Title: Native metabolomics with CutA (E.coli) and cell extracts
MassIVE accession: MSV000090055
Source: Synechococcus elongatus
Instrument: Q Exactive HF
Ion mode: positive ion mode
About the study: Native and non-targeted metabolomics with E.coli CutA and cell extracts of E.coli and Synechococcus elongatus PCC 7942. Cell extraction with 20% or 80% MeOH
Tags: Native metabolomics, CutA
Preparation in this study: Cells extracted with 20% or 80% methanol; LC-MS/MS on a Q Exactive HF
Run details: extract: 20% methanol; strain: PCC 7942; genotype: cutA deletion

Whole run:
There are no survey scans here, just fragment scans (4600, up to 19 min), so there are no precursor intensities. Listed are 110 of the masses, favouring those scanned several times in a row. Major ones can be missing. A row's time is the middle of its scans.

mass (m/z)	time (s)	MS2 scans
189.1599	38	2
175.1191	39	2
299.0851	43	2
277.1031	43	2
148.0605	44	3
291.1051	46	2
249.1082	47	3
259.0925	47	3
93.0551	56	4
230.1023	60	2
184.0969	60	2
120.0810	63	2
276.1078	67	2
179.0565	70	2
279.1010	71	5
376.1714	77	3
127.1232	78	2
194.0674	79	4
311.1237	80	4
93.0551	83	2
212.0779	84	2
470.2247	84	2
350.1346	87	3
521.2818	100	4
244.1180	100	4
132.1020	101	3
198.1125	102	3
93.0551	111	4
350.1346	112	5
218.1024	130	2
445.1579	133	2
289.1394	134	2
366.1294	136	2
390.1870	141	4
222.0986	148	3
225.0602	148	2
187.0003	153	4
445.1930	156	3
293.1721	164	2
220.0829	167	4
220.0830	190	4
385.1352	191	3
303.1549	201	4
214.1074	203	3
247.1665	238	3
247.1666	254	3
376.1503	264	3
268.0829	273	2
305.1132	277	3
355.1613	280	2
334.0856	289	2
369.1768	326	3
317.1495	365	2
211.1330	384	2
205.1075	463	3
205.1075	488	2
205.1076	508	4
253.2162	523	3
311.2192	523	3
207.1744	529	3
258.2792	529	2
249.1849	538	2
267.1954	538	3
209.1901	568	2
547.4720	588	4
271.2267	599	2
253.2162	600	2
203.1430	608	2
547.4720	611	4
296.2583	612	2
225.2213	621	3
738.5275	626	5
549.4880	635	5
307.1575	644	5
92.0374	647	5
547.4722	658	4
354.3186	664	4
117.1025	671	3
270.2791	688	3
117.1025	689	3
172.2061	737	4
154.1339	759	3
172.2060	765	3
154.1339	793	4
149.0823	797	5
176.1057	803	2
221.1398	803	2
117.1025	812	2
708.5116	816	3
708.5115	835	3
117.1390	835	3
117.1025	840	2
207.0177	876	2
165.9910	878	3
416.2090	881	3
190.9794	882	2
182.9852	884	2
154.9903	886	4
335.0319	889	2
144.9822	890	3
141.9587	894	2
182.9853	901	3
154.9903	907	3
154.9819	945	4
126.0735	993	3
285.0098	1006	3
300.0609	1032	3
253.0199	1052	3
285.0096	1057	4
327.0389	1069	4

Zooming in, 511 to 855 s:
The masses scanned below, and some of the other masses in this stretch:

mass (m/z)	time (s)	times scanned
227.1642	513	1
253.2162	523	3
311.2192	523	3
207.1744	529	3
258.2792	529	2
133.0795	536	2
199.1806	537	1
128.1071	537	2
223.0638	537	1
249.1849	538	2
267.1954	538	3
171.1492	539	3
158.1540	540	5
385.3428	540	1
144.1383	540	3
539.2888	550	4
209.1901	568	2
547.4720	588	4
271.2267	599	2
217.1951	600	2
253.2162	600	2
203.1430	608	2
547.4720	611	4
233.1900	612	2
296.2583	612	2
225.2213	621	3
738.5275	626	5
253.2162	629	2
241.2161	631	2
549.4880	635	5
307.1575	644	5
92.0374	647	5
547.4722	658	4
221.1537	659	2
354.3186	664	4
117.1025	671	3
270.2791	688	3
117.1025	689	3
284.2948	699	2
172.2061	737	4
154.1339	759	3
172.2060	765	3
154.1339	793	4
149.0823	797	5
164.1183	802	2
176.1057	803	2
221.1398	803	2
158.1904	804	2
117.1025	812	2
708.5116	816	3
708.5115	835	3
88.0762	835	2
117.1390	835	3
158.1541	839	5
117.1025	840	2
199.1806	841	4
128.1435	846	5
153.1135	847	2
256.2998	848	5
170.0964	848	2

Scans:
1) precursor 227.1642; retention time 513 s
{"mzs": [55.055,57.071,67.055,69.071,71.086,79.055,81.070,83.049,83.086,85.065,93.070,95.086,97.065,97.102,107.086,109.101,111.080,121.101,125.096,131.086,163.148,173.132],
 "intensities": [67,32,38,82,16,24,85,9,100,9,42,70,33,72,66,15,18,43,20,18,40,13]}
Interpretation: Tentatively Brassylic acid, O=C(O)CCCCCCCCCCCC(=O)O or a related isomer (C13H24O4, [M+H-H2O]+).
Peak assignments:
  173.132 C13H17+ (loss of 3 H2O)
  163.148 C12H19+ (loss of CH2O2 + H2O)
  131.086 C10H11+
  125.096 C8H13O+ (loss of C5H10O2)
  121.101 C9H13+ (loss of C4H10O3)
  111.080 C7H11O+ (loss of C6H12O2)
  109.101 C8H13+ (loss of C5H10O3)
  107.086 C8H11+ (loss of C5H12O3)
  97.102 C7H13+ (loss of C6H10O3)
  97.065 C6H9O+ (loss of C7H14O2)
  95.086 C7H11+ (loss of C6H12O3)
  93.070 C7H9+ (loss of C6H14O3)
  85.065 C5H9O+ (loss of C8H14O2)
  83.086 C6H11+ (loss of C7H12O3)
  83.049 C5H7O+ (loss of C8H16O2)
  81.070 C6H9+ (loss of C7H14O3)
  79.055 C6H7+ (loss of C7H16O3)
  71.086 C5H11+ (loss of C8H12O3)
  69.071 C5H9+ (loss of C8H14O3)
  67.055 C5H7+ (loss of C8H16O3)
  57.071 C4H9+ (loss of C9H14O3)
  55.055 C4H7+ (loss of C9H16O3)

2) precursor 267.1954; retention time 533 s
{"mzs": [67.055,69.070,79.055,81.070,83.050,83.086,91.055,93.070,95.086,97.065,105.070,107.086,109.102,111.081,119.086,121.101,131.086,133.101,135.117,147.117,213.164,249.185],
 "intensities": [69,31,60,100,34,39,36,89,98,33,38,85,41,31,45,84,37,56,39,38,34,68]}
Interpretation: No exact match. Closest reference: FA 18:2;O3 ([M+H-H2O]+ 311.2217), shifted by -44.0262 (-C2H4O). Ion formula C16H27O3+. The scaffold is a hypothesis.
Peak assignments:
  249.185 C16H25O2+ (loss of H2O)
  213.164 C16H21+ (loss of 3 H2O)
  147.117 C11H15+ (loss of C5H12O3)
  135.117 C10H15+ (loss of C6H12O3)
  133.101 C10H13+ (loss of C6H14O3)
  131.086 C10H11+
  121.101 C9H13+ (loss of C7H14O3)
  119.086 C9H11+ (loss of C7H16O3)
  111.081 C7H11O+ (loss of C9H16O2)
  109.102 C8H13+ (loss of C8H14O3)
  107.086 C8H11+ (loss of C8H16O3)
  105.070 C8H9+ (loss of C8H18O3)
  97.065 C6H9O+ (loss of C10H18O2)
  95.086 C7H11+ (loss of C9H16O3)
  93.070 C7H9+ (loss of C9H18O3)
  91.055 C7H7+ (loss of C9H20O3)
  83.086 C6H11+ (loss of C10H16O3)
  83.050 C5H7O+ (loss of C11H20O2)
  81.070 C6H9+ (loss of C10H18O3)
  79.055 C6H7+ (loss of C10H20O3)
  69.070 C5H9+ (loss of C11H18O3)
  67.055 C5H7+

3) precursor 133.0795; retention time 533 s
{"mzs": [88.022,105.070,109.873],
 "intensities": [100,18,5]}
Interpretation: Ion C5H13N2S+, likely [M+H]+ of C5H12N2S; structure open.
Candidates for C5H12N2S [M+H]+, with the chance of each:
  Tetramethylthiourea, CN(C)C(=S)N(C)C (7%)
  N,N'-Diethylthiourea, CCNC(=S)NCC (7%)
  not listed (86%)
Peak assignments:
  88.022 C3H6NS+ (loss of C2H7N)

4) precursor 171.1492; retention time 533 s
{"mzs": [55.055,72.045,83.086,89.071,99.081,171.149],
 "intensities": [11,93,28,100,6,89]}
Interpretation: Ion C9H19N2O+, likely [M+H]+ of C9H18N2O; structure open.
Candidates for C9H18N2O [M+H]+, with the chance of each:
  3-Cyclohexyl-1,1-dimethylurea, CN(C)C(=O)NC1CCCCC1 (28%)
  not listed (72%)
Peak assignments:
  171.149 C9H19N2O+ (precursor)
  99.081 C6H11O+ (loss of C3H8N2)
  89.071 C3H9N2O+ (loss of C6H10)
  83.086 C6H11+ (loss of C3H8N2O)
  72.045 C3H6NO+ (loss of C6H13N)
  55.055 C4H7+ (loss of C5H12N2O)

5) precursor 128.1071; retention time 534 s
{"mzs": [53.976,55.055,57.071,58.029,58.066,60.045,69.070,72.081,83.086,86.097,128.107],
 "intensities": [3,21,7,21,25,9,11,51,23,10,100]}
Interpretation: The ion is C7H14NO+.
Peak assignments:
  128.107 C7H14NO+ (precursor)
  86.097 C5H12N+ (loss of C2H2O)
  83.086 C6H11+ (loss of CH3NO)
  72.081 C4H10N+ (loss of C3H4O)
  69.070 C5H9+ (loss of C2H5NO)
  60.045 C2H6NO+ (loss of C5H8)
  58.066 C3H8N+ (loss of C4H6O)
  58.029 C2H4NO+ (loss of C5H10)
  57.071 C4H9+ (loss of C3H5NO)
  55.055 C4H7+ (loss of C3H7NO)

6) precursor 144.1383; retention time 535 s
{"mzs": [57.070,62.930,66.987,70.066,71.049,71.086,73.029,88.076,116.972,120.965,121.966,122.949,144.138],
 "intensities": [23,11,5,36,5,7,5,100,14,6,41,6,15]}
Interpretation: Ion C8H18NO+, likely [M+H]+ of C8H17NO; structure open.
Peak assignments:
  144.138 C8H18NO+ (precursor)
  88.076 C4H10NO+ (loss of C4H8)
  71.086 C5H11+ (loss of C3H7NO)
  71.049 C4H7O+ (loss of C4H11N)
  70.066 C4H8N+ (loss of C4H10O)
  57.070 C4H9+ (loss of C4H9NO)

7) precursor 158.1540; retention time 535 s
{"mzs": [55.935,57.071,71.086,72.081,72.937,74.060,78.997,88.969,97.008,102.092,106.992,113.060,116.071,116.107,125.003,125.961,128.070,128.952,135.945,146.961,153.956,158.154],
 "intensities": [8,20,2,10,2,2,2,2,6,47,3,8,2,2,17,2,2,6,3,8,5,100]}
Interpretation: The ion is C9H20NO+.
Peak assignments:
  158.154 C9H20NO+ (precursor)
  102.092 C5H12NO+ (loss of C4H8)
  72.081 C4H10N+ (loss of C5H10O)
  57.071 C4H9+ (loss of C5H11NO)

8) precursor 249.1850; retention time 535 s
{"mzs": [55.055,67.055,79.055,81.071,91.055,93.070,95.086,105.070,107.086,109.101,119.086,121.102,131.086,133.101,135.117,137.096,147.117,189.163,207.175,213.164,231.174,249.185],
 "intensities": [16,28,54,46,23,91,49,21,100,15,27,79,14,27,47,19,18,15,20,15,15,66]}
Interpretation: The ion is C16H25O2+.
Peak assignments:
  249.185 C16H25O2+ (precursor)
  231.174 C16H23O+ (loss of H2O)
  213.164 C16H21+ (loss of 2 H2O)
  207.175 C14H23O+ (loss of C2H2O)
  147.117 C11H15+ (loss of C5H10O2)
  137.096 C9H13O+ (loss of C7H12O)
  135.117 C10H15+ (loss of C6H10O2)
  133.101 C10H13+ (loss of C6H12O2)
  131.086 C10H11+ (loss of C6H14O2)
  121.102 C9H13+ (loss of C7H12O2)
  119.086 C9H11+ (loss of C7H14O2)
  109.101 C8H13+ (loss of C8H12O2)
  107.086 C8H11+ (loss of C8H14O2)
  105.070 C8H9+ (loss of C8H16O2)
  95.086 C7H11+ (loss of C9H14O2)
  93.070 C7H9+ (loss of C9H16O2)
  91.055 C7H7+ (loss of C9H18O2)
  81.071 C6H9+ (loss of C10H16O2)
  79.055 C6H7+ (loss of C10H18O2)
  67.055 C5H7+ (loss of C11H18O2)
  55.055 C4H7+ (loss of C12H18O2)

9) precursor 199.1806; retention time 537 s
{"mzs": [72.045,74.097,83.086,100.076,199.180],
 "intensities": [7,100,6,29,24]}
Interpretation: Ion C11H23N2O+, likely [M+H]+ of C11H22N2O; structure open. Likely class: Organic carbonic acids and derivatives.
Candidates for C11H22N2O [M+H]+, with the chance of each:
  3-cyclohexyl-1,1-diethylurea, CCN(CC)C(=O)NC1CCCCC1 (20%)
  not listed (80%)
Peak assignments:
  199.180 C11H23N2O+ (precursor)
  100.076 C5H10NO+ (loss of C6H13N)
  83.086 C6H11+ (loss of C5H12N2O)
  74.097 C4H12N+ (loss of C7H11NO)
  72.045 C3H6NO+ (loss of C8H17N)

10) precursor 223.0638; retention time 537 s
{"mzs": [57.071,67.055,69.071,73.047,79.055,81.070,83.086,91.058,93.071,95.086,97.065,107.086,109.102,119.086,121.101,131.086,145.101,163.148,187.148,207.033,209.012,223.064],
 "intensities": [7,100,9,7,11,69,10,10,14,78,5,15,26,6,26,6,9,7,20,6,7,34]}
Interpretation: By mass alone: 131.086 C10H11+, 119.086 C9H11+, 107.086 C8H11+, 97.065 C6H9O+, 95.086 C7H11+, 83.086 C6H11+, 81.070 C6H9+, 79.055 C6H7+. No formula scored well. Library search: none.

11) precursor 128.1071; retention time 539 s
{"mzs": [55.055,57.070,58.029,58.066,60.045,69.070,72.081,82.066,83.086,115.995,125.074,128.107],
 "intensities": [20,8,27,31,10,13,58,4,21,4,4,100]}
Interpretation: The ion is C7H14NO+.
Peak assignments:
  128.107 C7H14NO+ (precursor)
  83.086 C6H11+ (loss of CH3NO)
  82.066 C5H8N+ (loss of C2H6O)
  72.081 C4H10N+ (loss of C3H4O)
  69.070 C5H9+ (loss of C2H5NO)
  60.045 C2H6NO+ (loss of C5H8)
  58.066 C3H8N+ (loss of C4H6O)
  58.029 C2H4NO+ (loss of C5H10)
  57.070 C4H9+ (loss of C3H5NO)
  55.055 C4H7+ (loss of C3H7NO)

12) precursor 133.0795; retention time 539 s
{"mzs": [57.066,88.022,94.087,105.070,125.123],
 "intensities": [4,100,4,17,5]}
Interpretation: Ion C5H13N2S+, likely [M+H]+ of C5H12N2S; structure open.
Candidates for C5H12N2S [M+H]+, with the chance of each:
  Tetramethylthiourea, CN(C)C(=S)N(C)C (41%)
  N,N'-Diethylthiourea, CCNC(=S)NCC (22%)
  1,2,8-thiadiazocane, C1CCNSNCC1 (6%)
  not listed (31%)
Peak assignments:
  88.022 C3H6NS+ (loss of C2H7N)

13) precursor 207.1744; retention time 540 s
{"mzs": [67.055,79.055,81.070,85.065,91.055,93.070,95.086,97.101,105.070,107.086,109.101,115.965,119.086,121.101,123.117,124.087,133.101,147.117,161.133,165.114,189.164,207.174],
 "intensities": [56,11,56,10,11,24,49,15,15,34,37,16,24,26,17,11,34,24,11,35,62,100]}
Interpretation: The ion is C14H23O+.
Peak assignments:
  207.174 C14H23O+ (precursor)
  189.164 C14H21+ (loss of H2O)
  161.133 C12H17+ (loss of C2H6O)
  147.117 C11H15+ (loss of C3H8O)
  133.101 C10H13+ (loss of C4H10O)
  123.117 C9H15+ (loss of C5H8O)
  121.101 C9H13+ (loss of C5H10O)
  119.086 C9H11+ (loss of C5H12O)
  109.101 C8H13+ (loss of C6H10O)
  107.086 C8H11+ (loss of C6H12O)
  105.070 C8H9+ (loss of C6H14O)
  97.101 C7H13+ (loss of C7H10O)
  95.086 C7H11+ (loss of C7H12O)
  93.070 C7H9+ (loss of C7H14O)
  91.055 C7H7+ (loss of C7H16O)
  85.065 C5H9O+ (loss of C9H14)
  81.070 C6H9+ (loss of C8H14O)
  79.055 C6H7+ (loss of C8H16O)
  67.055 C5H7+ (loss of C9H16O)

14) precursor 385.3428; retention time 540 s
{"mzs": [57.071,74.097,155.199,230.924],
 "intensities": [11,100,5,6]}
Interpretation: Best ion formula, uncertain: C22H45N2O3+.
Candidates for C22H44N2O3 [M+H]+, with the chance of each:
  CCCCCCC(C)(CC)N(CCCC)C(=O)CCNC(=O)CCOCC (17%)
  CCCCCCCC(C)(C)N(CCCC)C(=O)CCNC(=O)CCOCC (3%)
  not listed (80%)
Peak assignments:
  74.097 C4H12N+
  57.071 C4H9+

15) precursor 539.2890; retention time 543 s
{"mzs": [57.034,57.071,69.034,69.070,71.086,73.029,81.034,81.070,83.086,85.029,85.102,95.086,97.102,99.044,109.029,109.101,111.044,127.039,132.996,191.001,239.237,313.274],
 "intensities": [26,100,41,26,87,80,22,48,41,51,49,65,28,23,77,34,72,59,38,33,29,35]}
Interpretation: By mass alone: 127.039 C6H7O3+, 111.044 C6H7O2+, 109.101 C8H13+, 109.029 C6H5O2+, 99.044 C5H7O2+, 97.102 C7H13+, 95.086 C7H11+, 85.102 C6H13+, 85.029 C4H5O2+, 81.070 C6H9+, 81.034 C5H5O+, 69.070 C5H9+. No formula scored well. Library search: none.

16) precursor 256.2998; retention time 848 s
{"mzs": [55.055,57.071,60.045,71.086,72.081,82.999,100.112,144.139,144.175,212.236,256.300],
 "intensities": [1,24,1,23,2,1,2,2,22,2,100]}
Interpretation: The ion is C17H38N+.
Peak assignments:
  256.300 C17H38N+ (precursor)
  144.175 C9H22N+ (loss of C8H16)
  100.112 C6H14N+ (loss of C11H24)
  72.081 C4H10N+ (loss of C13H28)
  71.086 C5H11+ (loss of C12H27N)
  57.071 C4H9+ (loss of C13H29N)
  55.055 C4H7+

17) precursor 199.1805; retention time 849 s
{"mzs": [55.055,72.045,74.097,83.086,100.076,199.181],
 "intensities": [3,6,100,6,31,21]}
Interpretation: Ion C11H23N2O+, likely [M+H]+ of C11H22N2O; structure open.
Candidates for C11H22N2O [M+H]+, with the chance of each:
  3-cyclohexyl-1,1-diethylurea, CCN(CC)C(=O)NC1CCCCC1 (20%)
  not listed (80%)
Peak assignments:
  199.181 C11H23N2O+ (precursor)
  100.076 C5H10NO+ (loss of C6H13N)
  83.086 C6H11+ (loss of C5H12N2O)
  74.097 C4H12N+ (loss of C7H11NO)
  72.045 C3H6NO+ (loss of C8H17N)

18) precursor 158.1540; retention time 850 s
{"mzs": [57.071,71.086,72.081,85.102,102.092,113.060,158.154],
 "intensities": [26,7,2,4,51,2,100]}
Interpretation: Ion C9H20NO+, likely [M+H]+ of C9H19NO; structure open.
Peak assignments:
  158.154 C9H20NO+ (precursor)
  102.092 C5H12NO+ (loss of C4H8)
  85.102 C6H13+ (loss of C3H7NO)
  72.081 C4H10N+ (loss of C5H10O)
  71.086 C5H11+ (loss of C4H9NO)
  57.071 C4H9+ (loss of C5H11NO)

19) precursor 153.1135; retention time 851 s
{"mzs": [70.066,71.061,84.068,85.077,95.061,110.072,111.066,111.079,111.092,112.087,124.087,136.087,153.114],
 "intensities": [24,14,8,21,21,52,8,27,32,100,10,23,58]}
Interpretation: The ion is C7H13N4+.
Peak assignments:
  153.114 C7H13N4+ (precursor)
  136.087 C7H10N3+ (loss of NH3)
  124.087 C6H10N3+ (loss of CH3N)
  112.087 C5H10N3+ (loss of C2H3N)
  111.092 C6H11N2+ (loss of CH2N2)
  111.066 C4H7N4+ (loss of C3H6)
  110.072 C5H8N3+ (loss of C2H5N)
  95.061 C5H7N2+ (loss of C2H6N2)
  85.077 C4H9N2+ (loss of C3H4N2)
  71.061 C3H7N2+ (loss of C4H6N2)
  70.066 C4H8N+ (loss of C3H5N3)

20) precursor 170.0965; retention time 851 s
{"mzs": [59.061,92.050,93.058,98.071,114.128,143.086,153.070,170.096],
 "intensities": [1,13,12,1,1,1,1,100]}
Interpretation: The ion is C12H12N+.
Peak assignments:
  170.096 C12H12N+ (precursor)
  153.070 C12H9+ (loss of NH3)
  143.086 C11H11+ (loss of HCN)
  93.058 C6H7N+•
  92.050 C6H6N+ (loss of C6H6)

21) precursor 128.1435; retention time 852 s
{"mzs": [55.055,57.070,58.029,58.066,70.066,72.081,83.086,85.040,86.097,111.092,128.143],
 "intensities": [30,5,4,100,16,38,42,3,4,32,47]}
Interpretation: Ion C8H18N+, likely [M+H]+ of C8H17N; structure open.
Candidates for C8H17N [M+H]+, with the chance of each:
  N-ethylhex-2-en-1-amine, CCCC=CCNCC (10%)
  N,N,4-trimethylpent-3-en-1-amine, CC(C)=CCCN(C)C (8%)
  not listed (82%)
Peak assignments:
  128.143 C8H18N+ (precursor)
  86.097 C5H12N+ (loss of C3H6)
  83.086 C6H11+ (loss of C2H7N)
  72.081 C4H10N+ (loss of C4H8)
  70.066 C4H8N+ (loss of C4H10)
  58.066 C3H8N+ (loss of C5H10)
  57.070 C4H9+ (loss of C4H9N)
  55.055 C4H7+ (loss of C4H11N)

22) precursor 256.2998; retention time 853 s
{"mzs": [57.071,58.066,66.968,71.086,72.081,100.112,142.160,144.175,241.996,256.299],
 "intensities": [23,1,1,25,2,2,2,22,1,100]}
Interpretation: The ion is C17H38N+. Likely class: Organonitrogen compounds.
Peak assignments:
  256.299 C17H38N+ (precursor)
  144.175 C9H22N+ (loss of C8H16)
  142.160 C9H20N+ (loss of C8H18)
  100.112 C6H14N+ (loss of C11H24)
  72.081 C4H10N+ (loss of C13H28)
  71.086 C5H11+ (loss of C12H27N)
  58.066 C3H8N+ (loss of C14H30)
  57.071 C4H9+ (loss of C13H29N)

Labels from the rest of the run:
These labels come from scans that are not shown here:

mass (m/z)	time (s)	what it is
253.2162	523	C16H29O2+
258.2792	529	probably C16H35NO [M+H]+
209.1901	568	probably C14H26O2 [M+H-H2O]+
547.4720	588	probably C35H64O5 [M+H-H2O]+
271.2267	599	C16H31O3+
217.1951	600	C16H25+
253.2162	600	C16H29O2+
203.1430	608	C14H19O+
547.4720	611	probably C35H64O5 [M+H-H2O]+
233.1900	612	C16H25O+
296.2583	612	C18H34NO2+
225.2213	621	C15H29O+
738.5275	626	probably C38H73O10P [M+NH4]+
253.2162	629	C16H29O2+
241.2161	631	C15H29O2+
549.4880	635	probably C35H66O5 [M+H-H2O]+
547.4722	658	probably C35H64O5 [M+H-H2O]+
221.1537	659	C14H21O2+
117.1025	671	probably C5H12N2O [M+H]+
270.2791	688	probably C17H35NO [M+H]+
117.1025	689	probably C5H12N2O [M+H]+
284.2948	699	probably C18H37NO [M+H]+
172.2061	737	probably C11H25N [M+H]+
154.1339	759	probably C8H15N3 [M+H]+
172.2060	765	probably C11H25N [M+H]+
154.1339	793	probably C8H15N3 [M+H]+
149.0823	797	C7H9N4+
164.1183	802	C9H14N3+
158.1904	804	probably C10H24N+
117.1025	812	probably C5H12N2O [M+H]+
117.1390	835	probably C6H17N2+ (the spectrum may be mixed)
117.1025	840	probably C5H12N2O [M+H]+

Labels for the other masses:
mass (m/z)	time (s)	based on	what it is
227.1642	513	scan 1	tentatively Brassylic acid or an isomer, C13H24O4 [M+H-H2O]+, usually a lab contaminant
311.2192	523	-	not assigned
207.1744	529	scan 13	C14H23O+
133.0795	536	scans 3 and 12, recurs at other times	probably C5H12N2S [M+H]+ (perhaps background, or a peak's tail)
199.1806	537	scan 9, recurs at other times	probably C11H22N2O [M+H]+ (perhaps background, or a peak's tail)
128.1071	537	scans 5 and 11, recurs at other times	C7H14NO+ (perhaps background, or a peak's tail)
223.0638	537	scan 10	not assigned
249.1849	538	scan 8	C16H25O2+
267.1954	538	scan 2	C16H27O3+
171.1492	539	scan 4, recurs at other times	probably C9H18N2O [M+H]+ (perhaps background, or a peak's tail)
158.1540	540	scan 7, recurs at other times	C9H20NO+ (perhaps background, or a peak's tail)
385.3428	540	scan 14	tentatively C22H45N2O3+
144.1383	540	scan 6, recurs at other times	probably C8H17NO [M+H]+ (perhaps background, or a peak's tail)
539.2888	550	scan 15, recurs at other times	not assigned (perhaps background, or a peak's tail)
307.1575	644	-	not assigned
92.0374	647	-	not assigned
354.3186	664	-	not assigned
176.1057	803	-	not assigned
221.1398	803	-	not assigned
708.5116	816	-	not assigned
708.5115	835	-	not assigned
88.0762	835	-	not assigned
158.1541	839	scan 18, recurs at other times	probably C9H19NO [M+H]+ (perhaps background, or a peak's tail)
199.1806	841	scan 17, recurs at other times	probably C11H22N2O [M+H]+ (perhaps background, or a peak's tail)
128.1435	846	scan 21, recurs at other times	probably C8H17N [M+H]+ (perhaps background, or a peak's tail)
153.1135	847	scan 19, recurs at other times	C7H13N4+ (perhaps background, or a peak's tail)
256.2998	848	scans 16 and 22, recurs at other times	C17H38N+ (perhaps background, or a peak's tail)
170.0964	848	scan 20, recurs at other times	C12H12N+ (perhaps background, or a peak's tail)